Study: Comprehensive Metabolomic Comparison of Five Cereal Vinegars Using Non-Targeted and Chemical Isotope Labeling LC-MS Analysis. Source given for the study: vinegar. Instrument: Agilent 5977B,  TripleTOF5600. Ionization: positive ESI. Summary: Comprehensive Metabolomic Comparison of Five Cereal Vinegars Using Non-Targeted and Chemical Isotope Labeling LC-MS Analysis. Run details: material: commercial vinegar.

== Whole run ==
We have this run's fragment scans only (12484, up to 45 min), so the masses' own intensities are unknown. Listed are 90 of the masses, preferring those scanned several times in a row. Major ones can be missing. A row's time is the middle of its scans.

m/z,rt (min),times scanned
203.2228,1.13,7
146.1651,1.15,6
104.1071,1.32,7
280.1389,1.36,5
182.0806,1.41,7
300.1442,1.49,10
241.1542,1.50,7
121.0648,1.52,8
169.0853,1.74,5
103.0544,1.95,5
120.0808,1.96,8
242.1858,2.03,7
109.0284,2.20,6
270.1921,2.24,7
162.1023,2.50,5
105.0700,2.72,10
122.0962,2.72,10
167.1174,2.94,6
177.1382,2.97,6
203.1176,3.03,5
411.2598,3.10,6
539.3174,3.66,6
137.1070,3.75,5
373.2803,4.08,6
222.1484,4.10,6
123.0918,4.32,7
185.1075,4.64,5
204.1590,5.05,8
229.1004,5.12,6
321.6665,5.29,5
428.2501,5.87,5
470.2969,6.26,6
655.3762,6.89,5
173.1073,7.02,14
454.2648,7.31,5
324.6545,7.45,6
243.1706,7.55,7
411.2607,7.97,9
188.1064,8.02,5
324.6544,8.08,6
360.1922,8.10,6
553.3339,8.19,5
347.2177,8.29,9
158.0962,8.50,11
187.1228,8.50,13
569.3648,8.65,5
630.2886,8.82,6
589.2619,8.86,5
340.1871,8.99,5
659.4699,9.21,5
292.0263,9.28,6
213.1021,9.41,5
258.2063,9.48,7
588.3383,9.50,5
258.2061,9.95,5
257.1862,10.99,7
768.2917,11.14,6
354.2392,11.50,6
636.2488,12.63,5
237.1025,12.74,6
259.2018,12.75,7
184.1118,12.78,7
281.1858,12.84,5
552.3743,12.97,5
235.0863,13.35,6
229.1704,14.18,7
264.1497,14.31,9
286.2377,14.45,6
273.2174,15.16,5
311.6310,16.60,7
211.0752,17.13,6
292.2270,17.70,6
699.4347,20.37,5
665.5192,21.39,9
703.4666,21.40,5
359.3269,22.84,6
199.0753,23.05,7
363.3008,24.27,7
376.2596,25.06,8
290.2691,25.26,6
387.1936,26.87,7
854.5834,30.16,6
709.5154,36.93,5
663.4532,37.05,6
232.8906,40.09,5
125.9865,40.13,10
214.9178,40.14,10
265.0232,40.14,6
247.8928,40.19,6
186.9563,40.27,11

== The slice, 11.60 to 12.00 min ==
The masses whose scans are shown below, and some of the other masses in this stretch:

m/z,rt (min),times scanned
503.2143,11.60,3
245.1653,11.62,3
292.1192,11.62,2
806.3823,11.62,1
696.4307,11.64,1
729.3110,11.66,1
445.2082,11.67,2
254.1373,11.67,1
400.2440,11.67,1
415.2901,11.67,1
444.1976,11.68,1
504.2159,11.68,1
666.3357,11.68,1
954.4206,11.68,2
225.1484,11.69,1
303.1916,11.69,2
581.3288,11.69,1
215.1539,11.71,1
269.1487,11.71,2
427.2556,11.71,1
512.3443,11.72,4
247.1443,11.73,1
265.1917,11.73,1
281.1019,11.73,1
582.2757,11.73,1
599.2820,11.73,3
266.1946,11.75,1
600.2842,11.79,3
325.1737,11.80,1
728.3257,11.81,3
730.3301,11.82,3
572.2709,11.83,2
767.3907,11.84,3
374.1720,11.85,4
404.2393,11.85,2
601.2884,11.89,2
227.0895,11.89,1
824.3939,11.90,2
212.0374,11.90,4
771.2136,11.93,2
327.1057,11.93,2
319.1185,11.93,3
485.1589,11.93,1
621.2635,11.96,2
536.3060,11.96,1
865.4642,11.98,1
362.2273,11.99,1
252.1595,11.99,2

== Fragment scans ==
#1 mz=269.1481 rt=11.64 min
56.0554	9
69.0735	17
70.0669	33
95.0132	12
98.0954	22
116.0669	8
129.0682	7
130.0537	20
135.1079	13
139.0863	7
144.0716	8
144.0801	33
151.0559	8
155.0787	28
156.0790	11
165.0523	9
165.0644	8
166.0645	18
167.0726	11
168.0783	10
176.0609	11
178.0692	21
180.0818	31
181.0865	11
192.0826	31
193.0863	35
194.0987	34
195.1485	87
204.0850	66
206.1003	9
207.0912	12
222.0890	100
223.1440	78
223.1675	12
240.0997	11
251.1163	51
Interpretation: Ion C13H21N2O4+, likely [M+H]+ of C13H20N2O4; structure open. A better scan would help confirm this. (p = 0.78).
Annotated peaks: 95.0132 C5H3O2+ (loss of C8H18N2O2) | 98.0954 C6H12N+ (loss of C7H9NO4) | 130.0537 C8H6N2+• | 139.0863 C7H11N2O+ (loss of C6H10O3) | 144.0801 C10H10N+ | 166.0645 C12H8N+ | 167.0726 C12H9N+• | 168.0783 C9H12O3+• | 180.0818 C13H10N+ | 193.0863 C11H13O3+ (loss of C2H8N2O) | 195.1485 C11H19N2O+ (loss of C2H2O3) | 222.0890 C12H14O4+• | 223.1440 C12H19N2O2+ (loss of CH2O2) | 251.1163 C13H17NO4+•

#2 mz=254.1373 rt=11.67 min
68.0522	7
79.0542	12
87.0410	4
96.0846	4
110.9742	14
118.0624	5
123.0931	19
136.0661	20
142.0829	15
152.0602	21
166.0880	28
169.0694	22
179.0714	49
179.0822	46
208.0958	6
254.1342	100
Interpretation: Losses from the precursor: C2H6O to 208.0958. By mass alone: 79.0542 C6H7+.

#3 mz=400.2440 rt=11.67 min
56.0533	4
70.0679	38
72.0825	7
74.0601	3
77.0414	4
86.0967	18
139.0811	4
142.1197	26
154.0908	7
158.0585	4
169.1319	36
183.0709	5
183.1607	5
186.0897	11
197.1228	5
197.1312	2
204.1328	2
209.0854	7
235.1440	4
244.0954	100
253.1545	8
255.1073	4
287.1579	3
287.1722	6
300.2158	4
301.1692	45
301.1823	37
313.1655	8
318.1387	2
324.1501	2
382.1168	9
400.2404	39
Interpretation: Ion formula probably C19H34N3O6+. (p = 0.54).
Possible structures for C19H33N3O6 [M+H]+ (probability): COC(=O)CNC(=O)C(CC(C)C)NC(=O)C1CCCN1C(=O)OC(C)(C)C, p=0.10 | other, p=0.90
Annotated peaks: 86.0967 C5H12N+ | 244.0954 C11H16O6+• | 253.1545 C13H21N2O3+ (loss of C6H13NO3) | 300.2158 C16H30NO4+ (loss of C3H4N2O2) | 301.1692 C18H23NO3+• | 313.1655 C16H25O6+ (loss of C3H9N3) | 400.2404 precursor

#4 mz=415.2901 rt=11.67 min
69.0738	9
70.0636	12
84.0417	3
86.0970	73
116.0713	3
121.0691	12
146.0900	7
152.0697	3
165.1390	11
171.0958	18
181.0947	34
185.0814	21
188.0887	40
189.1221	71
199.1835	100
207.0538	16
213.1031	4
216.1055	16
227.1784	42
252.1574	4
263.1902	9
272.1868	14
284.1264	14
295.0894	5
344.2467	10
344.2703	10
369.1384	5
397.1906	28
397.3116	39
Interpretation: By mass alone: 165.1390 C10H17N2+, 86.0970 C5H12N+. Often a marker: 86.0970 (leucine or isoleucine immonium); isomers are possible.

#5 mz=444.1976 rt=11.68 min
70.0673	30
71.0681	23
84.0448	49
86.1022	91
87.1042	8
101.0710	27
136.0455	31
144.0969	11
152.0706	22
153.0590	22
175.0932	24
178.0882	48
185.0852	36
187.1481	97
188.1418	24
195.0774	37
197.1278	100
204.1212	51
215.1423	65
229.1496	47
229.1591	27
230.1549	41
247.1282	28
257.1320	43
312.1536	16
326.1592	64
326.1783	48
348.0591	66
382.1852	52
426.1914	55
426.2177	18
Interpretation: Losses from the precursor: C5H8O4 to 312.1536. By mass alone: 101.0710 C4H9N2O+, 84.0448 C4H6NO+. Often a marker: 84.0448 (glutamate or glutamine fragment); isomers are possible.

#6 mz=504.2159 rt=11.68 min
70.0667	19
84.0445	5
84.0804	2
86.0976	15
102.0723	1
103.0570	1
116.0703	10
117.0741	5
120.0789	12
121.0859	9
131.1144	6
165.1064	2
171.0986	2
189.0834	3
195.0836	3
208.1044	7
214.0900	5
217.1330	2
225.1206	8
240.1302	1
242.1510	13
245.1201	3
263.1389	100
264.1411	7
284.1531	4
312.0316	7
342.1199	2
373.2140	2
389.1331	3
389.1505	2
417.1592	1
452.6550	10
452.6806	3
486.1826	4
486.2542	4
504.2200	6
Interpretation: Ion C24H31N4O8+, likely [M+H]+ of C24H30N4O8; structure open. What was isolated is the M+1 isotope of that ion. (p = 0.88)

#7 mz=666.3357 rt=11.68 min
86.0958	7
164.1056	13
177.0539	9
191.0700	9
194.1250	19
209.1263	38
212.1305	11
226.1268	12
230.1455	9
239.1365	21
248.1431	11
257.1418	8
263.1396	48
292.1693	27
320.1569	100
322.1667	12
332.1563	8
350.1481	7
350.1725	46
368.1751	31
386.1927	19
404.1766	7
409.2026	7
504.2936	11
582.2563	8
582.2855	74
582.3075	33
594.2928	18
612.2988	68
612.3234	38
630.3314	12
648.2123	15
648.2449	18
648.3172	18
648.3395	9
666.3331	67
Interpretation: By mass alone: 86.0958 C5H12N+.

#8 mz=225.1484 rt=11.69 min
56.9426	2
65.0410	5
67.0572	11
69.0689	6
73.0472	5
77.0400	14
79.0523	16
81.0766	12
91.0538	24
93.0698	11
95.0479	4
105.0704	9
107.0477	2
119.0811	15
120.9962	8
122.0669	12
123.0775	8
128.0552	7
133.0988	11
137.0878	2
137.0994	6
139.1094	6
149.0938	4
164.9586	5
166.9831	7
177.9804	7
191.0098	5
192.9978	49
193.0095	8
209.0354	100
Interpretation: Ion formula probably C13H21O3+. Much of the strong signal is not assigned to this ion.

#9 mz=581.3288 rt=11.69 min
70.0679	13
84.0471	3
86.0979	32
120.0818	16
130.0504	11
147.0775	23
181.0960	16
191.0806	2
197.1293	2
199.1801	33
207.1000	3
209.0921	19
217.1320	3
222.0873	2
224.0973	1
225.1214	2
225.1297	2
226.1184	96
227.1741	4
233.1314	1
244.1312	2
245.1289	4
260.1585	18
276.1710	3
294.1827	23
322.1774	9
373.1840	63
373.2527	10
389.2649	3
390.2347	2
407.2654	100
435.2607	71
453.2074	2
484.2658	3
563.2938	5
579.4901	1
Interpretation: By mass alone: 130.0504 C5H8NO3+, 120.0818 C8H10N+. Often a marker: 120.0818 (phenylalanine immonium); isomers are possible.

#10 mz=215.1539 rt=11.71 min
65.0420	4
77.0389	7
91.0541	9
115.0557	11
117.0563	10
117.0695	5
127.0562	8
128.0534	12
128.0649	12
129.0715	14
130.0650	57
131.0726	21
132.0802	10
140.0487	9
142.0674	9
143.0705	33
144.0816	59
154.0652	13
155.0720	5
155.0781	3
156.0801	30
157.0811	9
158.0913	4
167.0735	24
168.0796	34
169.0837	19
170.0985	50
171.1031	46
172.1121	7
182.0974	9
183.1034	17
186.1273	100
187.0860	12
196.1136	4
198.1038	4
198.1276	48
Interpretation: Ion C14H19N2+, likely [M+H]+ of C14H18N2; structure open. (p = 0.92).
Annotated peaks: 77.0389 C6H5+ (loss of C8H14N2) | 91.0541 C7H7+ (loss of C7H12N2) | 117.0563 C8H7N+• | 117.0695 C9H9+ (loss of C5H10N2) | 130.0650 C9H8N+ (loss of C5H11N) | 131.0726 C9H9N+• | 132.0802 C9H10N+ (loss of C5H9N) | 144.0816 C10H10N+ (loss of C4H9N) | 156.0801 C11H10N+ (loss of C3H9N) | 171.1031 C12H13N+• | 172.1121 C12H14N+ (loss of C2H5N) | 183.1034 C13H13N+• | 186.1273 C13H16N+ (loss of CH3N) | 198.1276 C14H16N+ (loss of NH3)

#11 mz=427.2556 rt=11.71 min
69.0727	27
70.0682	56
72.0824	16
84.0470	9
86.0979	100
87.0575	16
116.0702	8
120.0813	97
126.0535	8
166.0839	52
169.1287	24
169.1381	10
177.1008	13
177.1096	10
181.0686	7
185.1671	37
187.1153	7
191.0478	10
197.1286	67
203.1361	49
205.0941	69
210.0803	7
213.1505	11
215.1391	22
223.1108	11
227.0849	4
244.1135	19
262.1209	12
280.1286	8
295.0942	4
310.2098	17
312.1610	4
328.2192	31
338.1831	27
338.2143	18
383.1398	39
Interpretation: By mass alone: 120.0813 C8H10N+, 116.0702 C5H10NO2+. Often a marker: 120.0813 (phenylalanine immonium); isomers are possible.

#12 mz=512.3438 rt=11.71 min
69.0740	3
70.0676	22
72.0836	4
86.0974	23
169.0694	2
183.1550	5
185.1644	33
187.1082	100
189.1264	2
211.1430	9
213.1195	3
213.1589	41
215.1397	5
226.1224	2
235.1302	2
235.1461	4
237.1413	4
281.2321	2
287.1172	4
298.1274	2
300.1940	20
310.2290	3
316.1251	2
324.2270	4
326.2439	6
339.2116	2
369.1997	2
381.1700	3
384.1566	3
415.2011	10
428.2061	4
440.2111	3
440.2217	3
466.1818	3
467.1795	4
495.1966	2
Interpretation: Ion C25H46N5O6+, likely [M+H]+ of C25H45N5O6; structure open. (p = 0.96). Class: Polypeptides.
Annotated peaks: 86.0974 C5H12N+ | 185.1644 C10H21N2O+ | 187.1082 C8H15N2O3+ | 213.1589 C11H21N2O2+ | 215.1397 C10H19N2O3+ | 324.2270 C17H30N3O3+ (loss of C8H16N2O3) | 326.2439 C17H32N3O3+ (loss of C8H14N2O3)

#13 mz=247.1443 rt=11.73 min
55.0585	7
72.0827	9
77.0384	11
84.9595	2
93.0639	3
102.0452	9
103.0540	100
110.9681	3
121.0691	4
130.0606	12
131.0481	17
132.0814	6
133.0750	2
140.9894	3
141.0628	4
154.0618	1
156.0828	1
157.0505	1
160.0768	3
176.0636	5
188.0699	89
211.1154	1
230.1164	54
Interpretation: The ion is C14H19N2O2+. (p = 0.95).
Annotated peaks: 77.0384 C6H5+ (loss of C8H14N2O2) | 103.0540 C8H7+ (loss of C6H12N2O2) | 131.0481 C9H7O+ (loss of C5H12N2O) | 132.0814 C9H10N+ (loss of C5H9NO2) | 188.0699 C11H10NO2+ (loss of C3H9N) | 230.1164 C14H16NO2+ (loss of NH3)

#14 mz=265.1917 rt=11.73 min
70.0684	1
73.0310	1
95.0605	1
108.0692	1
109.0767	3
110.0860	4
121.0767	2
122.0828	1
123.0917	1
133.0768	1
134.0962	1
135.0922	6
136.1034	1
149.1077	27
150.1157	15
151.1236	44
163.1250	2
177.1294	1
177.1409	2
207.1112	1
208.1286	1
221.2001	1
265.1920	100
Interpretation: The ion is C15H25N2O2+. (p = 1.00).
Annotated peaks: 109.0767 C6H9N2+ (loss of C9H16O2) | 121.0767 C7H9N2+ (loss of C8H16O2) | 135.0922 C8H11N2+ (loss of C7H14O2) | 149.1077 C9H13N2+ (loss of C6H12O2) | 150.1157 C9H14N2+• | 151.1236 C9H15N2+ (loss of C6H10O2) | 265.1920 precursor

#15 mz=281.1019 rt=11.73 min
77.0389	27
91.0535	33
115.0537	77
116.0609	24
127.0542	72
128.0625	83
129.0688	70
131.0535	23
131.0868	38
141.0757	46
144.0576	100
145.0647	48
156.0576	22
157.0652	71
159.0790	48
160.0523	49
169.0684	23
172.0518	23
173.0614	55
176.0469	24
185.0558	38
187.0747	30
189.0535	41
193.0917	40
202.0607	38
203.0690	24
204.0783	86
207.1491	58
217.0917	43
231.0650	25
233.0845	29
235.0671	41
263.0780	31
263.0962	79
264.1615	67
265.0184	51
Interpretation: Ion formula probably C14H17O6+. (p = 0.81).
Possible structures for C14H16O6 [M+H]+ (probability): Zhepeiresinol, COc1cc(C2OCC3C(=O)OCC32)cc(OC)c1O, p=0.10 | COc1cc(C2OCC3C(=O)OCC32)cc(O)c1OC, p=0.06 | Infectopyrone A, COc1cc(C(C)=CC(C)=CC(=O)O)oc(=O)c1CO, p=0.05 | other, p=0.79
Annotated peaks: 77.0389 C6H5+ | 91.0535 C7H7+ (loss of C7H10O6) | 115.0537 C9H7+ (loss of C5H10O6) | 116.0609 C9H8+• | 127.0542 C10H7+ (loss of C4H10O6) | 128.0625 C10H8+• | 129.0688 C10H9+ (loss of C4H8O6) | 131.0868 C10H11+ (loss of C4H6O6) | 144.0576 C10H8O+• | 145.0647 C10H9O+ (loss of C4H8O5) | 156.0576 C11H8O+• | 157.0652 C11H9O+ (loss of C3H8O5) | 160.0523 C10H8O2+• | 172.0518 C11H8O2+• | 176.0469 C10H8O3+• | 187.0747 C12H11O2+ (loss of C2H6O4) | 189.0535 C11H9O3+ (loss of C3H8O3) | 203.0690 C12H11O3+ (loss of C2H6O3) | 204.0783 C12H12O3+• | 231.0650 C13H11O4+

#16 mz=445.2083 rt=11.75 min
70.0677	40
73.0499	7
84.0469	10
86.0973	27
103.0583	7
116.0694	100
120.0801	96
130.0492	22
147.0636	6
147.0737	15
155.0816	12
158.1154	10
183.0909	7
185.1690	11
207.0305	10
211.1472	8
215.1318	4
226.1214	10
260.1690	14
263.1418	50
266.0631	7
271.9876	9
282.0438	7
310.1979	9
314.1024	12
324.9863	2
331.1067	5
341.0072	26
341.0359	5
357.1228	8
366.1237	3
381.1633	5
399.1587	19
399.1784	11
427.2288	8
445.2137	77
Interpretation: By mass alone: 116.0694 C5H10NO2+, 86.0973 C5H12N+. Often a marker: 86.0973 (leucine or isoleucine immonium); isomers are possible.

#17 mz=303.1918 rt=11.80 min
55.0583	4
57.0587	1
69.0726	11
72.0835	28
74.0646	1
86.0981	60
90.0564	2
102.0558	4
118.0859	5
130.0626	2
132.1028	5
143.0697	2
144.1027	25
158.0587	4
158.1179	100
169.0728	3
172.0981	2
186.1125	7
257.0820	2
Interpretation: Ion C14H27N2O5+, likely [M+H]+ of C14H26N2O5; structure open. (p = 0.99).
Annotated peaks: 118.0859 C5H12NO2+ (loss of C9H15NO3) | 132.1028 C6H14NO2+ (loss of C8H13NO3) | 144.1027 C7H14NO2+ (loss of C7H13NO3) | 158.1179 C8H16NO2+ (loss of C6H11NO3) | 186.1125 C9H16NO3+ (loss of C5H11NO2)

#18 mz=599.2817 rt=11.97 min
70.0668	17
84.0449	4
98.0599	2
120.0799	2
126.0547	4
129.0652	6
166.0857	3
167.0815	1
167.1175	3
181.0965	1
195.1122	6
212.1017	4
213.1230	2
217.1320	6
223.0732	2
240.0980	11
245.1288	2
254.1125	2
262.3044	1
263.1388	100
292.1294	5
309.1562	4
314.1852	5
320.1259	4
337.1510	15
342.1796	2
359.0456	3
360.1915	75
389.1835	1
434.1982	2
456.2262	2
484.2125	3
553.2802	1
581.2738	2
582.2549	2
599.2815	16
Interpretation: Ion formula probably C29H39N6O8+. (p = 0.56).
Annotated peaks: 84.0449 C4H6NO+ | 129.0652 C5H9N2O2+ | 195.1122 C10H15N2O2+ | 240.0980 C10H14N3O4+ | 263.1388 C14H19N2O3+ | 292.1294 C14H18N3O4+ | 314.1852 C18H24N3O2+ | 337.1510 C15H21N4O5+ | 360.1915 C19H26N3O4+ | 599.2815 precursor

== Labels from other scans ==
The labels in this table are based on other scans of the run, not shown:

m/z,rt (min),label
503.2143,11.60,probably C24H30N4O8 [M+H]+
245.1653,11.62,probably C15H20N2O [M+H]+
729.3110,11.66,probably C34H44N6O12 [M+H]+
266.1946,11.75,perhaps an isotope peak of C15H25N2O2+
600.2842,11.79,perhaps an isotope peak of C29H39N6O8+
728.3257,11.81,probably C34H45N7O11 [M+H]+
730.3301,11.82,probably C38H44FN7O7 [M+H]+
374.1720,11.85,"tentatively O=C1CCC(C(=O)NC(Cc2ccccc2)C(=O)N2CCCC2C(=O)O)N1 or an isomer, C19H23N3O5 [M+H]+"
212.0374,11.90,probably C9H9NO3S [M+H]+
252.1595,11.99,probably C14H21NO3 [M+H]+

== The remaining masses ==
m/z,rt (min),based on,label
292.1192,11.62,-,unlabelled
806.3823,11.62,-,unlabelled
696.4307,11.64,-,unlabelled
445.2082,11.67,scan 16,unlabelled
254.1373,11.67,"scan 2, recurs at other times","unlabelled (perhaps background, or a peak's tail)"
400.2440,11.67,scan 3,tentatively C19H34N3O6+
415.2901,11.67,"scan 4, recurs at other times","unlabelled (perhaps background, or a peak's tail)"
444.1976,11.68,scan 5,unlabelled
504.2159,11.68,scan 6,perhaps an isotope peak of C24H31N4O8+
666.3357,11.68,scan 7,unlabelled
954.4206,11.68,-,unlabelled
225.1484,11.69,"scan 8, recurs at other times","tentatively C13H21O3+ (the spectrum may be mixed) (perhaps background, or a peak's tail)"
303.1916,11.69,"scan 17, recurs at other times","probably C14H26N2O5 [M+H]+ (perhaps background, or a peak's tail)"
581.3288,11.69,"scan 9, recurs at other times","unlabelled (perhaps background, or a peak's tail)"
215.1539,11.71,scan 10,probably C14H18N2 [M+H]+
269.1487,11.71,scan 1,probably C13H20N2O4 [M+H]+
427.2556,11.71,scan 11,unlabelled
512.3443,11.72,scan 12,probably C25H45N5O6 [M+H]+
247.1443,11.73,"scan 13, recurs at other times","C14H19N2O2+ (perhaps background, or a peak's tail)"
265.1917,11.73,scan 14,C15H25N2O2+
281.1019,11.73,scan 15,tentatively C14H17O6+
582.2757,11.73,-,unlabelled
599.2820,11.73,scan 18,tentatively C29H39N6O8+
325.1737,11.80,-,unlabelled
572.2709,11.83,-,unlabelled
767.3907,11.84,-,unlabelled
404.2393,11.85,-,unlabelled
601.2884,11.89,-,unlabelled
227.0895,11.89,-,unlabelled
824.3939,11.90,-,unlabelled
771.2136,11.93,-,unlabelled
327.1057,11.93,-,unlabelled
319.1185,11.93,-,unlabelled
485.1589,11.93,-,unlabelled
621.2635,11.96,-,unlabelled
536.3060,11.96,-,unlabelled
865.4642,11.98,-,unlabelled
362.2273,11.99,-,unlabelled